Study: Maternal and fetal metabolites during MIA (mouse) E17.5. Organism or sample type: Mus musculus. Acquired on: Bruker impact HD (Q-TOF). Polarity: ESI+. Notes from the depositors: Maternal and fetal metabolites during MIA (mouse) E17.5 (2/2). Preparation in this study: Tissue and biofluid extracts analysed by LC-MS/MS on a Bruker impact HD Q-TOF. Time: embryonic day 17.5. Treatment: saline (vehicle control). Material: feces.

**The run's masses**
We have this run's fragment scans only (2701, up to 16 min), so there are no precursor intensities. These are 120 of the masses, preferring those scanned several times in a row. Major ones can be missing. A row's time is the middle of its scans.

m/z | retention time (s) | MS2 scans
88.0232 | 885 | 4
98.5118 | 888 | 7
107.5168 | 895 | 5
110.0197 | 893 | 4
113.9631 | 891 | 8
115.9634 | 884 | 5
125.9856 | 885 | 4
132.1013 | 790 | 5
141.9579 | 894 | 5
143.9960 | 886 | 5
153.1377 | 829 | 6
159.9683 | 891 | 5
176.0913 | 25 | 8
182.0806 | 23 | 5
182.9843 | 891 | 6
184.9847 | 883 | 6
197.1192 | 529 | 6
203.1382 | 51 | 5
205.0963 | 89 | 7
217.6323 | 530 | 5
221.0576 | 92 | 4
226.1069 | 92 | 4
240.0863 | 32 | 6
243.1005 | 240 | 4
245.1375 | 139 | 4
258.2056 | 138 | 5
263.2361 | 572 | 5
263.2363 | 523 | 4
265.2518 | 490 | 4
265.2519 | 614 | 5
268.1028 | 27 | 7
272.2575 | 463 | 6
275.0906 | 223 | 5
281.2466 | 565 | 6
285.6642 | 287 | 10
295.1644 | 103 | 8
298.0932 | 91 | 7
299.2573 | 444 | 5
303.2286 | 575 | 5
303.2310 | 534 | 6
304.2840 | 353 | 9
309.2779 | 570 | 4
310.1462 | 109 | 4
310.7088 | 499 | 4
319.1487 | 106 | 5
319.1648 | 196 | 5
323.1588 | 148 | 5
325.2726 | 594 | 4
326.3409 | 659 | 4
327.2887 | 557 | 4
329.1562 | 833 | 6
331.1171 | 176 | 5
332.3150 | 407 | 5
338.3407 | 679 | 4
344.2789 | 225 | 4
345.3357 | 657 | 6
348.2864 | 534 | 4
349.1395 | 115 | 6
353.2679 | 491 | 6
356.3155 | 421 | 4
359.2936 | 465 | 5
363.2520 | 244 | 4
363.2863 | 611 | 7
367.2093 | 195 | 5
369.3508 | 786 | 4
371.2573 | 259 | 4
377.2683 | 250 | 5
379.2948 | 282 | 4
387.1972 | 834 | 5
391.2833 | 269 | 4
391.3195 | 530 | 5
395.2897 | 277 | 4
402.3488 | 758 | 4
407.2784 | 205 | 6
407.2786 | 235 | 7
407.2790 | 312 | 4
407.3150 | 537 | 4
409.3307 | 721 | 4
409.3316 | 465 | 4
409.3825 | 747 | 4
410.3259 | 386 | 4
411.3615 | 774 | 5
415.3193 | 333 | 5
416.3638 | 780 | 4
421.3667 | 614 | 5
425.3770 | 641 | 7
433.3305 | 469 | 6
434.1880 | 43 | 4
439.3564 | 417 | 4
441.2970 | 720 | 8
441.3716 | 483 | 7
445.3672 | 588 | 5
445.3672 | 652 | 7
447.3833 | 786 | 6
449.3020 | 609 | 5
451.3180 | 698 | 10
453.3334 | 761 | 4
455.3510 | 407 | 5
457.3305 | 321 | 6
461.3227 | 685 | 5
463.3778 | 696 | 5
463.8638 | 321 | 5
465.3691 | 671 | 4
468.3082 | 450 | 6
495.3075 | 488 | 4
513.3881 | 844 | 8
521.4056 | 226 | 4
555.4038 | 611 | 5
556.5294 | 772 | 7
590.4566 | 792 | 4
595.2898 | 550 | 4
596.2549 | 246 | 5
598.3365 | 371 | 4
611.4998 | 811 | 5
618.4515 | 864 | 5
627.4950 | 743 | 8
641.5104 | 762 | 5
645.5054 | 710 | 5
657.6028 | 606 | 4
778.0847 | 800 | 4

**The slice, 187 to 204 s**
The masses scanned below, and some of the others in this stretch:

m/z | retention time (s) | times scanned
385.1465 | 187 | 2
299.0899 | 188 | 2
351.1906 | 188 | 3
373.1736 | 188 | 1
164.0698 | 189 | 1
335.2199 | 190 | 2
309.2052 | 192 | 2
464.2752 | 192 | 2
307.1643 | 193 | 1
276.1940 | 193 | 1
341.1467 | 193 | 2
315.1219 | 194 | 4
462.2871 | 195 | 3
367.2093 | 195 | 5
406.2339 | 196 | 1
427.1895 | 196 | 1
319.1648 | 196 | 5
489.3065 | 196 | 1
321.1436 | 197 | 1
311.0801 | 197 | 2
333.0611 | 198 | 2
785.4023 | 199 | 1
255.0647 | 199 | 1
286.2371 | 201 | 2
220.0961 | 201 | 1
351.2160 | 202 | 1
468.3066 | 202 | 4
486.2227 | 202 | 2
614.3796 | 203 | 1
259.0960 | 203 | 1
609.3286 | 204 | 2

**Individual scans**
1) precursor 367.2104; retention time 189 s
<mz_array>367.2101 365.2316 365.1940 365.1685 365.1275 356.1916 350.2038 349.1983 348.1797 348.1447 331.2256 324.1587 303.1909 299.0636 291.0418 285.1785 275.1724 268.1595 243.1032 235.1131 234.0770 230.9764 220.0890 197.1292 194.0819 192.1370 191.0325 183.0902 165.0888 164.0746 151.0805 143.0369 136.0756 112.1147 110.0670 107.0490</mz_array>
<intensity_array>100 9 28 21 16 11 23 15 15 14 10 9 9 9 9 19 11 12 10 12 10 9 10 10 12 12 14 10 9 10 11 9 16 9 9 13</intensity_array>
Ion formula probably C20H31O6+.

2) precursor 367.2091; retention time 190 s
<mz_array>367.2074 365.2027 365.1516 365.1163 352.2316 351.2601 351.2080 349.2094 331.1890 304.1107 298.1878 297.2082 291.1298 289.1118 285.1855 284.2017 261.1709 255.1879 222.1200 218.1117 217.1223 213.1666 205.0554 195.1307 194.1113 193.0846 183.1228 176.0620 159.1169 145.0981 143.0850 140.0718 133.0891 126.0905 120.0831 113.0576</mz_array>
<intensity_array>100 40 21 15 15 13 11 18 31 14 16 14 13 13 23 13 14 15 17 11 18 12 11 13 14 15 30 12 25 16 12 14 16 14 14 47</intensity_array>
Ion formula probably C20H31O6+. The call may need more than this one scan. Some main peaks are unassigned, so the spectrum may be mixed.

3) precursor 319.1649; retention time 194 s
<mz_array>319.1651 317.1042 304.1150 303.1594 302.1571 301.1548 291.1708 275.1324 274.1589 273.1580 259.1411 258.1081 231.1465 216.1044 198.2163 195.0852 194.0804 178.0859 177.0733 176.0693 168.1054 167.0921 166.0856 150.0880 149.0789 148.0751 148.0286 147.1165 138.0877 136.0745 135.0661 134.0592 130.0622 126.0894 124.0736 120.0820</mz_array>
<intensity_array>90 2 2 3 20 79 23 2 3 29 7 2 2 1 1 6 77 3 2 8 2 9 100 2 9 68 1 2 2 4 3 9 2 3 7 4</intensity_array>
Likely formula C17H22N2O4 ([M+H]+, ion C17H23N2O4+). Estimated probability 0.96.
Assigned peaks:
134.0592 C8H8NO+ (loss of C9H15NO3)
148.0751 C9H10NO+ (loss of C8H13NO3)
166.0856 C9H12NO2+ (loss of C8H11NO2)
176.0693 C10H10NO2+ (loss of C7H13NO2)
194.0804 C10H12NO3+ (loss of C7H11NO)
259.1411 C15H19N2O2+ (loss of C2H4O2)
273.1580 C16H21N2O2+ (loss of CH2O2)
291.1708 C16H23N2O3+ (loss of CO)
301.1548 C17H21N2O3+ (loss of H2O)
319.1651 precursor

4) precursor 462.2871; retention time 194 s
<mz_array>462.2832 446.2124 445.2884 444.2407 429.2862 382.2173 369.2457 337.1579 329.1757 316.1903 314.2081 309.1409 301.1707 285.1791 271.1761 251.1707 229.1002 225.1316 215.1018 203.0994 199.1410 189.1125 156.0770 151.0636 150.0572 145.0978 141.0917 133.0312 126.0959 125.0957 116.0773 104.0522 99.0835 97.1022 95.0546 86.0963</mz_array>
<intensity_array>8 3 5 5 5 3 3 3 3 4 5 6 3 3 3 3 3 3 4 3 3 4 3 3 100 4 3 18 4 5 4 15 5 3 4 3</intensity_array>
Ion formula probably C23H44NO6S+. A better scan would help confirm this. Estimated probability 0.69.
Assigned peaks:
104.0522 C4H10NS+
125.0957 C8H13O+
133.0312 C5H9O2S+
150.0572 C5H12NO2S+
189.1125 C9H17O4+
314.2081 C20H28NO2+
462.2832 precursor

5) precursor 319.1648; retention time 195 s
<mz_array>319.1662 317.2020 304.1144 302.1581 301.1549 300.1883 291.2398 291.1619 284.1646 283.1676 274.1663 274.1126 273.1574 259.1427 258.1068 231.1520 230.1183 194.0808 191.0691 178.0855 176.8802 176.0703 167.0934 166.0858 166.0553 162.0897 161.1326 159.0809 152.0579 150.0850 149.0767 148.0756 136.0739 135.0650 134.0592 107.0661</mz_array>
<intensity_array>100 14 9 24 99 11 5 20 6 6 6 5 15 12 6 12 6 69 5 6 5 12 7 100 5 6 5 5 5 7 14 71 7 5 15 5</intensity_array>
Likely formula C17H22N2O4 ([M+H]+, ion C17H23N2O4+). Estimated probability 0.92.
Assigned peaks:
134.0592 C8H8NO+ (loss of C9H15NO3)
136.0739 C8H10NO+ (loss of C9H13NO3)
148.0756 C9H10NO+ (loss of C8H13NO3)
161.1326 C12H17+ (loss of C5H6N2O4)
162.0897 C10H12NO+ (loss of C7H11NO3)
166.0858 C9H12NO2+ (loss of C8H11NO2)
176.0703 C10H10NO2+ (loss of C7H13NO2)
178.0855 C10H12NO2+ (loss of C7H11NO2)
191.0691 C11H11O3+ (loss of C6H12N2O)
194.0808 C10H12NO3+ (loss of C7H11NO)
259.1427 C15H19N2O2+ (loss of C2H4O2)
273.1574 C16H21N2O2+ (loss of CH2O2)
301.1549 C17H21N2O3+ (loss of H2O)
319.1662 precursor

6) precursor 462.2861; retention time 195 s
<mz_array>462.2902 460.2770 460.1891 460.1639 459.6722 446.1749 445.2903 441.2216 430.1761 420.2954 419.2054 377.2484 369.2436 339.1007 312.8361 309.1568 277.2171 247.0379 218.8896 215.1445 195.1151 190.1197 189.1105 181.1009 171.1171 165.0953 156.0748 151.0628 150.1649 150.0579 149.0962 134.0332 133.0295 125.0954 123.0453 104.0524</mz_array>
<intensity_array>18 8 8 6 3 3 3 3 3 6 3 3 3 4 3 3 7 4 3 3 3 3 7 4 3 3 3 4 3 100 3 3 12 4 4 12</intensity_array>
Ion formula probably C23H44NO6S+. A better scan would help confirm this. Estimated probability 0.69.
Assigned peaks:
104.0524 C4H10NS+
150.0579 C5H12NO2S+
189.1105 C9H17O4+
277.2171 C15H33O2S+ (loss of C8H11NO4)
462.2902 precursor

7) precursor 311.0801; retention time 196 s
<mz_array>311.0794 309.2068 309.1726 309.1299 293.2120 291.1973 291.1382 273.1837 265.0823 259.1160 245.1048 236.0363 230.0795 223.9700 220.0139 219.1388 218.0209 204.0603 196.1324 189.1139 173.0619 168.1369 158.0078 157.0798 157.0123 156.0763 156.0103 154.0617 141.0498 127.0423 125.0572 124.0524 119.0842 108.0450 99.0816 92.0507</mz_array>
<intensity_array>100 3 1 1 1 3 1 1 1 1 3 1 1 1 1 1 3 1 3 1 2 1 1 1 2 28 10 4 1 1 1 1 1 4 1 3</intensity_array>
[M+H]+ of C12H14N4O4S: Sulfadimethoxine, COc1cc(NS(=O)(=O)c2ccc(N)cc2)nc(OC)n1, or an isomer much like it. Estimated probability 0.94. Likely class: Benzene and substituted derivatives.
Assigned peaks:
108.0450 C6H6NO+
154.0617 C8H10O3+•
156.0103 C6H6NO2S+ (loss of C6H9N3O2)
156.0763 C6H10N3O2+ (loss of C6H5NO2S)
173.0619 C8H13O2S+ (loss of C4H2N4O2)
218.0209 C6H8N3O4S+ (loss of C6H7N)
311.0794 precursor
Possible structures for C12H14N4O4S [M+H]+ (probability):
Sulfadimethoxine, COc1cc(NS(=O)(=O)c2ccc(N)cc2)nc(OC)n1: 37%
sulphamoprine, COc1cc(OC)nc(NS(=O)(=O)c2ccc(N)cc2)n1: 9%
Sulfadoxine, COc1ncnc(NS(=O)(=O)c2ccc(N)cc2)c1OC: 5%
none of these: 49%

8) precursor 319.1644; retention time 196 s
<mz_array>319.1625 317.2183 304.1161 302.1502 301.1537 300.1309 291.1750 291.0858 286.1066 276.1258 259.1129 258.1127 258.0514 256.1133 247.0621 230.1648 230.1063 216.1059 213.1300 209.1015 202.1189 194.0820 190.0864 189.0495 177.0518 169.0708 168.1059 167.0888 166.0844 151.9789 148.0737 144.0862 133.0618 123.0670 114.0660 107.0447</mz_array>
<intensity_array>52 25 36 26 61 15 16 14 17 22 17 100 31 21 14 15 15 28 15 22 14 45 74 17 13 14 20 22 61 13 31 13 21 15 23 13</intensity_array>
Ion formula probably C17H23N2O4+.

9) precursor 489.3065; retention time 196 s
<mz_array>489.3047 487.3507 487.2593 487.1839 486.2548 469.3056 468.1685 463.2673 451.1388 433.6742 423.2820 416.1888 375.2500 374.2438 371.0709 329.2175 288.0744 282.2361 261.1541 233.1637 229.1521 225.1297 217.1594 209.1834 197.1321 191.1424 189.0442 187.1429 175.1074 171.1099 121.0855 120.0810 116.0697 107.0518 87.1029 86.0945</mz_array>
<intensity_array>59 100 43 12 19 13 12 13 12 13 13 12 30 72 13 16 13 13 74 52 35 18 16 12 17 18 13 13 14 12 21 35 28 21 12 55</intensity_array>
Ion formula probably C26H41N4O5+. Estimated probability 0.81.
Assigned peaks:
116.0697 C5H10NO2+
120.0810 C8H10N+
121.0855 C5H13O3+
175.1074 C7H15N2O3+
187.1429 C9H19N2O2+
191.1424 C13H19O+
197.1321 C15H17+
229.1521 C11H21N2O3+
233.1637 C14H21N2O+
261.1541 C10H21N4O4+
288.0744 C14H12N2O5+•
329.2175 C15H29N4O4+ (loss of C11H12O)
374.2438 C21H32N3O3+ (loss of C5H9NO2)
423.2820 C23H39N2O5+ (loss of C3H2N2)
489.3047 precursor

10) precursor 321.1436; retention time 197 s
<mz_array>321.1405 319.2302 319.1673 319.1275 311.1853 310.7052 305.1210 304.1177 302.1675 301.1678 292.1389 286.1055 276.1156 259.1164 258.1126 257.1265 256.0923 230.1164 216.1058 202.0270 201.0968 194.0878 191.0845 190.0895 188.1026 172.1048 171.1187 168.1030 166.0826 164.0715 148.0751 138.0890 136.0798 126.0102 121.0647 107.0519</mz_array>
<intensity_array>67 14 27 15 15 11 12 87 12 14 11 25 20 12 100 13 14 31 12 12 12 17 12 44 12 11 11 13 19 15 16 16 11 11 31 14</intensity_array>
Ion formula probably C16H21N2O5+. Estimated probability 0.87.
Assigned peaks:
121.0647 C8H9O+
148.0751 C9H10NO+ (loss of C7H11NO4)
191.0845 C15H11+
230.1164 C14H16NO2+ (loss of C2H5NO3)
257.1265 C15H17N2O2+ (loss of CH2O2 + H2O)
258.1126 C15H16NO3+ (loss of CH5NO2)
286.1055 C16H16NO4+ (loss of H2O + NH3)
292.1389 C15H20N2O4+•
304.1177 C16H18NO5+ (loss of NH3)
321.1405 precursor

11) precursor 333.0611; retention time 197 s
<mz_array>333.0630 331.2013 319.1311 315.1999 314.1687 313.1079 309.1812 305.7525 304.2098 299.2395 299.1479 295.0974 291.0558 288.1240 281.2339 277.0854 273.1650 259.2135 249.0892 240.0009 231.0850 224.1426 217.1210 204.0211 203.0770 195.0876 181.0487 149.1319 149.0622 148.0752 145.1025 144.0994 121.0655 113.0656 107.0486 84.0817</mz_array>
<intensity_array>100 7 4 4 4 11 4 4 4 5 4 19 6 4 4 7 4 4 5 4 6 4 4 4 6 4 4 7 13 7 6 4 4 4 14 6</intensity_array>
Elutes with scan 7, and the two masses fit one molecule, C12H14N4O4S, as [M+H]+ there and [M+Na]+ here. The ion is then C12H14N4NaO4S+.

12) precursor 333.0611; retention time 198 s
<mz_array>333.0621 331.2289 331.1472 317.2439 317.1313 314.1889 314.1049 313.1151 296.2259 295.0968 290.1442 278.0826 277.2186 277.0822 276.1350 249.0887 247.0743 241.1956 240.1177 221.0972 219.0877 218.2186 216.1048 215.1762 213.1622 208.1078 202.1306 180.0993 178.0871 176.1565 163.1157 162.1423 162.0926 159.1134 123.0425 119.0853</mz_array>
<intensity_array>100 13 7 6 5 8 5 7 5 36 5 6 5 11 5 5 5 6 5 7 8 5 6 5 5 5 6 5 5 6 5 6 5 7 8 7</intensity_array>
Appears at about the same time as scan 7, and together they fit one molecule, C12H14N4O4S, as [M+H]+ there and [M+Na]+ here. That would make the ion C12H14N4NaO4S+.

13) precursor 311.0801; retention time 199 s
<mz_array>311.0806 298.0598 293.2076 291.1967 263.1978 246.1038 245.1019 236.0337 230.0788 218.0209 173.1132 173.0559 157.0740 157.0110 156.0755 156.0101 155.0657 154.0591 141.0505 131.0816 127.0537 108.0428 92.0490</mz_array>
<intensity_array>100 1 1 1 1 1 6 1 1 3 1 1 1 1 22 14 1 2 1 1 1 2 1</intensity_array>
Level 2: Sulfadimethoxine | C12H14N4O4S | [M+H]+ | COc1cc(NS(=O)(=O)c2ccc(N)cc2)nc(OC)n1 Could also be Sulfadoxine (COc1ncnc(NS(=O)(=O)c2ccc(N)cc2)c1OC). Class: Benzene and substituted derivatives.
Assigned peaks:
92.0490 C6H6N+
127.0537 C10H7+ (loss of C2H8N4O4S)
156.0101 C6H6NO2S+ (loss of C6H9N3O2)
156.0755 C6H10N3O2+ (loss of C6H5NO2S)
173.0559 C6H9N2O4+ (loss of C6H6N2S)
218.0209 C6H8N3O4S+ (loss of C6H7N)
245.1019 C12H13N4O2+ (loss of H2O2S)
311.0806 precursor

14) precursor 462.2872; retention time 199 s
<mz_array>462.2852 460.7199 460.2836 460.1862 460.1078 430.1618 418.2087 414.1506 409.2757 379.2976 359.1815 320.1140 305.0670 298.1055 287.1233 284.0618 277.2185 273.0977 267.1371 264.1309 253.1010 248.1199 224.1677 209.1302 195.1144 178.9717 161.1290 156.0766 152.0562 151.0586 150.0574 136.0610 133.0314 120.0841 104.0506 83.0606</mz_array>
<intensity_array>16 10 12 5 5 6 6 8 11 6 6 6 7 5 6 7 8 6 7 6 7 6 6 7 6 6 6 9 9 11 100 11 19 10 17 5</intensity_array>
Ion formula probably C23H44NO6S+. A better scan would help confirm this. Estimated probability 0.71.
Assigned peaks:
120.0841 C5H14NS+
133.0314 C5H9O2S+
150.0574 C5H12NO2S+
209.1302 C16H17+
277.2185 C15H33O2S+ (loss of C8H11NO4)
320.1140 C13H22NO6S+ (loss of C10H22)
462.2852 precursor

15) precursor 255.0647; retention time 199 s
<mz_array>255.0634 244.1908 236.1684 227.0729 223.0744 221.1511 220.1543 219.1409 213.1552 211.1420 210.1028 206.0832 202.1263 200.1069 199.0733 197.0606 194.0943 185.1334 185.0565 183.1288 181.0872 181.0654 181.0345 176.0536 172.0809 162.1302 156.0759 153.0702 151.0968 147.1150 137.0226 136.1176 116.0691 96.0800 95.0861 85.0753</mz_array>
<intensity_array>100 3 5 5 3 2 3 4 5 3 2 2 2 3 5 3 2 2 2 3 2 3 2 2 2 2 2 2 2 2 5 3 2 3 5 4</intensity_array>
Ion formula probably C15H11O4+.

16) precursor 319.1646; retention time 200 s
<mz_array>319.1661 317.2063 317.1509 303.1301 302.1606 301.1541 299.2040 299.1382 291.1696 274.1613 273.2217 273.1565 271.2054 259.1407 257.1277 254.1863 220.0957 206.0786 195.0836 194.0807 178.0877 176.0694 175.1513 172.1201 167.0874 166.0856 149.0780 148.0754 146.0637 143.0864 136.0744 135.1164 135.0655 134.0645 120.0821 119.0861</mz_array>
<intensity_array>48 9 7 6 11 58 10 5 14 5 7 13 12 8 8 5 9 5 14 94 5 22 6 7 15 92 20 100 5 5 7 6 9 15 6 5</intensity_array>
Likely formula C17H22N2O4 ([M+H]+, ion C17H23N2O4+). Estimated probability 0.92.
Assigned peaks:
119.0861 C9H11+
135.0655 C5H11O4+ (loss of C12H12N2)
135.1164 C10H15+ (loss of C7H8N2O4)
136.0744 C8H10NO+ (loss of C9H13NO3)
148.0754 C9H10NO+ (loss of C8H13NO3)
166.0856 C9H12NO2+ (loss of C8H11NO2)
176.0694 C10H10NO2+ (loss of C7H13NO2)
194.0807 C10H12NO3+ (loss of C7H11NO)
220.0957 C12H14NO3+ (loss of C5H9NO)
257.1277 C15H17N2O2+ (loss of C2H6O2)
291.1696 C16H23N2O3+ (loss of CO)
301.1541 C17H21N2O3+ (loss of H2O)
302.1606 C17H22N2O3+•
319.1661 precursor

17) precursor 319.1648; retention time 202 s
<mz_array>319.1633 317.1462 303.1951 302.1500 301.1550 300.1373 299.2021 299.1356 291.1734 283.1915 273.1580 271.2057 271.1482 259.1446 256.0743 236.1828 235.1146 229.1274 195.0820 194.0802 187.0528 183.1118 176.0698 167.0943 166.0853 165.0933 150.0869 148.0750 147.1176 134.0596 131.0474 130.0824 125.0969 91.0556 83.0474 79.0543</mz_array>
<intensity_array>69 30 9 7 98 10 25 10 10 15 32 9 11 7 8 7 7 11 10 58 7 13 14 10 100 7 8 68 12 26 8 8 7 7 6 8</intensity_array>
Likely formula C17H22N2O4 ([M+H]+, ion C17H23N2O4+). Estimated probability 0.86.
Assigned peaks:
79.0543 C6H7+
131.0474 C9H7O+ (loss of C8H16N2O3)
134.0596 C8H8NO+ (loss of C9H15NO3)
148.0750 C9H10NO+ (loss of C8H13NO3)
166.0853 C9H12NO2+ (loss of C8H11NO2)
176.0698 C10H10NO2+ (loss of C7H13NO2)
183.1118 C9H15N2O2+ (loss of C8H8O2)
194.0802 C10H12NO3+ (loss of C7H11NO)
259.1446 C15H19N2O2+ (loss of C2H4O2)
273.1580 C16H21N2O2+ (loss of CH2O2)
301.1550 C17H21N2O3+ (loss of H2O)
319.1633 precursor
Possible structures for C17H22N2O4 [M+H]+ (probability):
CCc1c(Cc2[nH]c(C(=O)O)c(C)c2CC)[nH]c(C(=O)O)c1C: 31%
none of these: 69%

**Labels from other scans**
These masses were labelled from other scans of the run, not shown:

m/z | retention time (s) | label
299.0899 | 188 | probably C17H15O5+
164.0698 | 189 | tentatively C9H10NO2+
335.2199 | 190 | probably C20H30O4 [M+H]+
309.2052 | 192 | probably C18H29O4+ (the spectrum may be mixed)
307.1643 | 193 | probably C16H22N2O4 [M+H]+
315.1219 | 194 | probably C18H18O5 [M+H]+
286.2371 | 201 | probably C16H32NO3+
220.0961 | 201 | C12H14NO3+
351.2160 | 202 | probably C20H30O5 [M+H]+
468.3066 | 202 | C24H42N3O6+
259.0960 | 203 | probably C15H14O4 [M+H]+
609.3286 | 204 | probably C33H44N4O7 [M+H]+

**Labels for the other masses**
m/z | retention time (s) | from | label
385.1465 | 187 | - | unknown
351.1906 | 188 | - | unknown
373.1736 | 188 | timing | probably [M+K]+ of the molecule that gives 335.2199 (C20H30O4)
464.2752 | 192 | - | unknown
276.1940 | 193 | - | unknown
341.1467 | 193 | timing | probably [M+Na]+ of the molecule that gives 319.1648 (C17H22N2O4)
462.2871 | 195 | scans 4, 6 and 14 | tentatively C23H44NO6S+
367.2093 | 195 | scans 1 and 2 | tentatively C20H31O6+
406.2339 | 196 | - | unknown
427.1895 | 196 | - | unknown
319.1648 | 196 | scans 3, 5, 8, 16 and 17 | probably C17H22N2O4 [M+H]+
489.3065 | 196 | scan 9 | tentatively C26H41N4O5+
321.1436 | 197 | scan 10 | tentatively C16H21N2O5+
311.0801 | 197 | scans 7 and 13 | Sulfadimethoxine or an isomer, C12H14N4O4S [M+H]+, often an added standard
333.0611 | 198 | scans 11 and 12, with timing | probably [M+Na]+ of the molecule that gives 311.0801 (Sulfadimethoxine or an isomer), often an added standard
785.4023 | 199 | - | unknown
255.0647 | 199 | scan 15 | tentatively C15H11O4+
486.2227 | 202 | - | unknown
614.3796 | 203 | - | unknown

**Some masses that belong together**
- At 190 s, 2 masses probably come from one molecule, C20H30O4: 335.2199 [M+H]+ and 373.1736 [M+K]+.
- At 196 s, 2 masses probably come from one molecule, C17H22N2O4: 319.1648 [M+H]+ and 341.1467 [M+Na]+.
- At 197 s, 2 masses probably come from one molecule, Sulfadimethoxine or an isomer (C12H14N4O4S), often an added standard: 311.0801 [M+H]+ and 333.0611 [M+Na]+.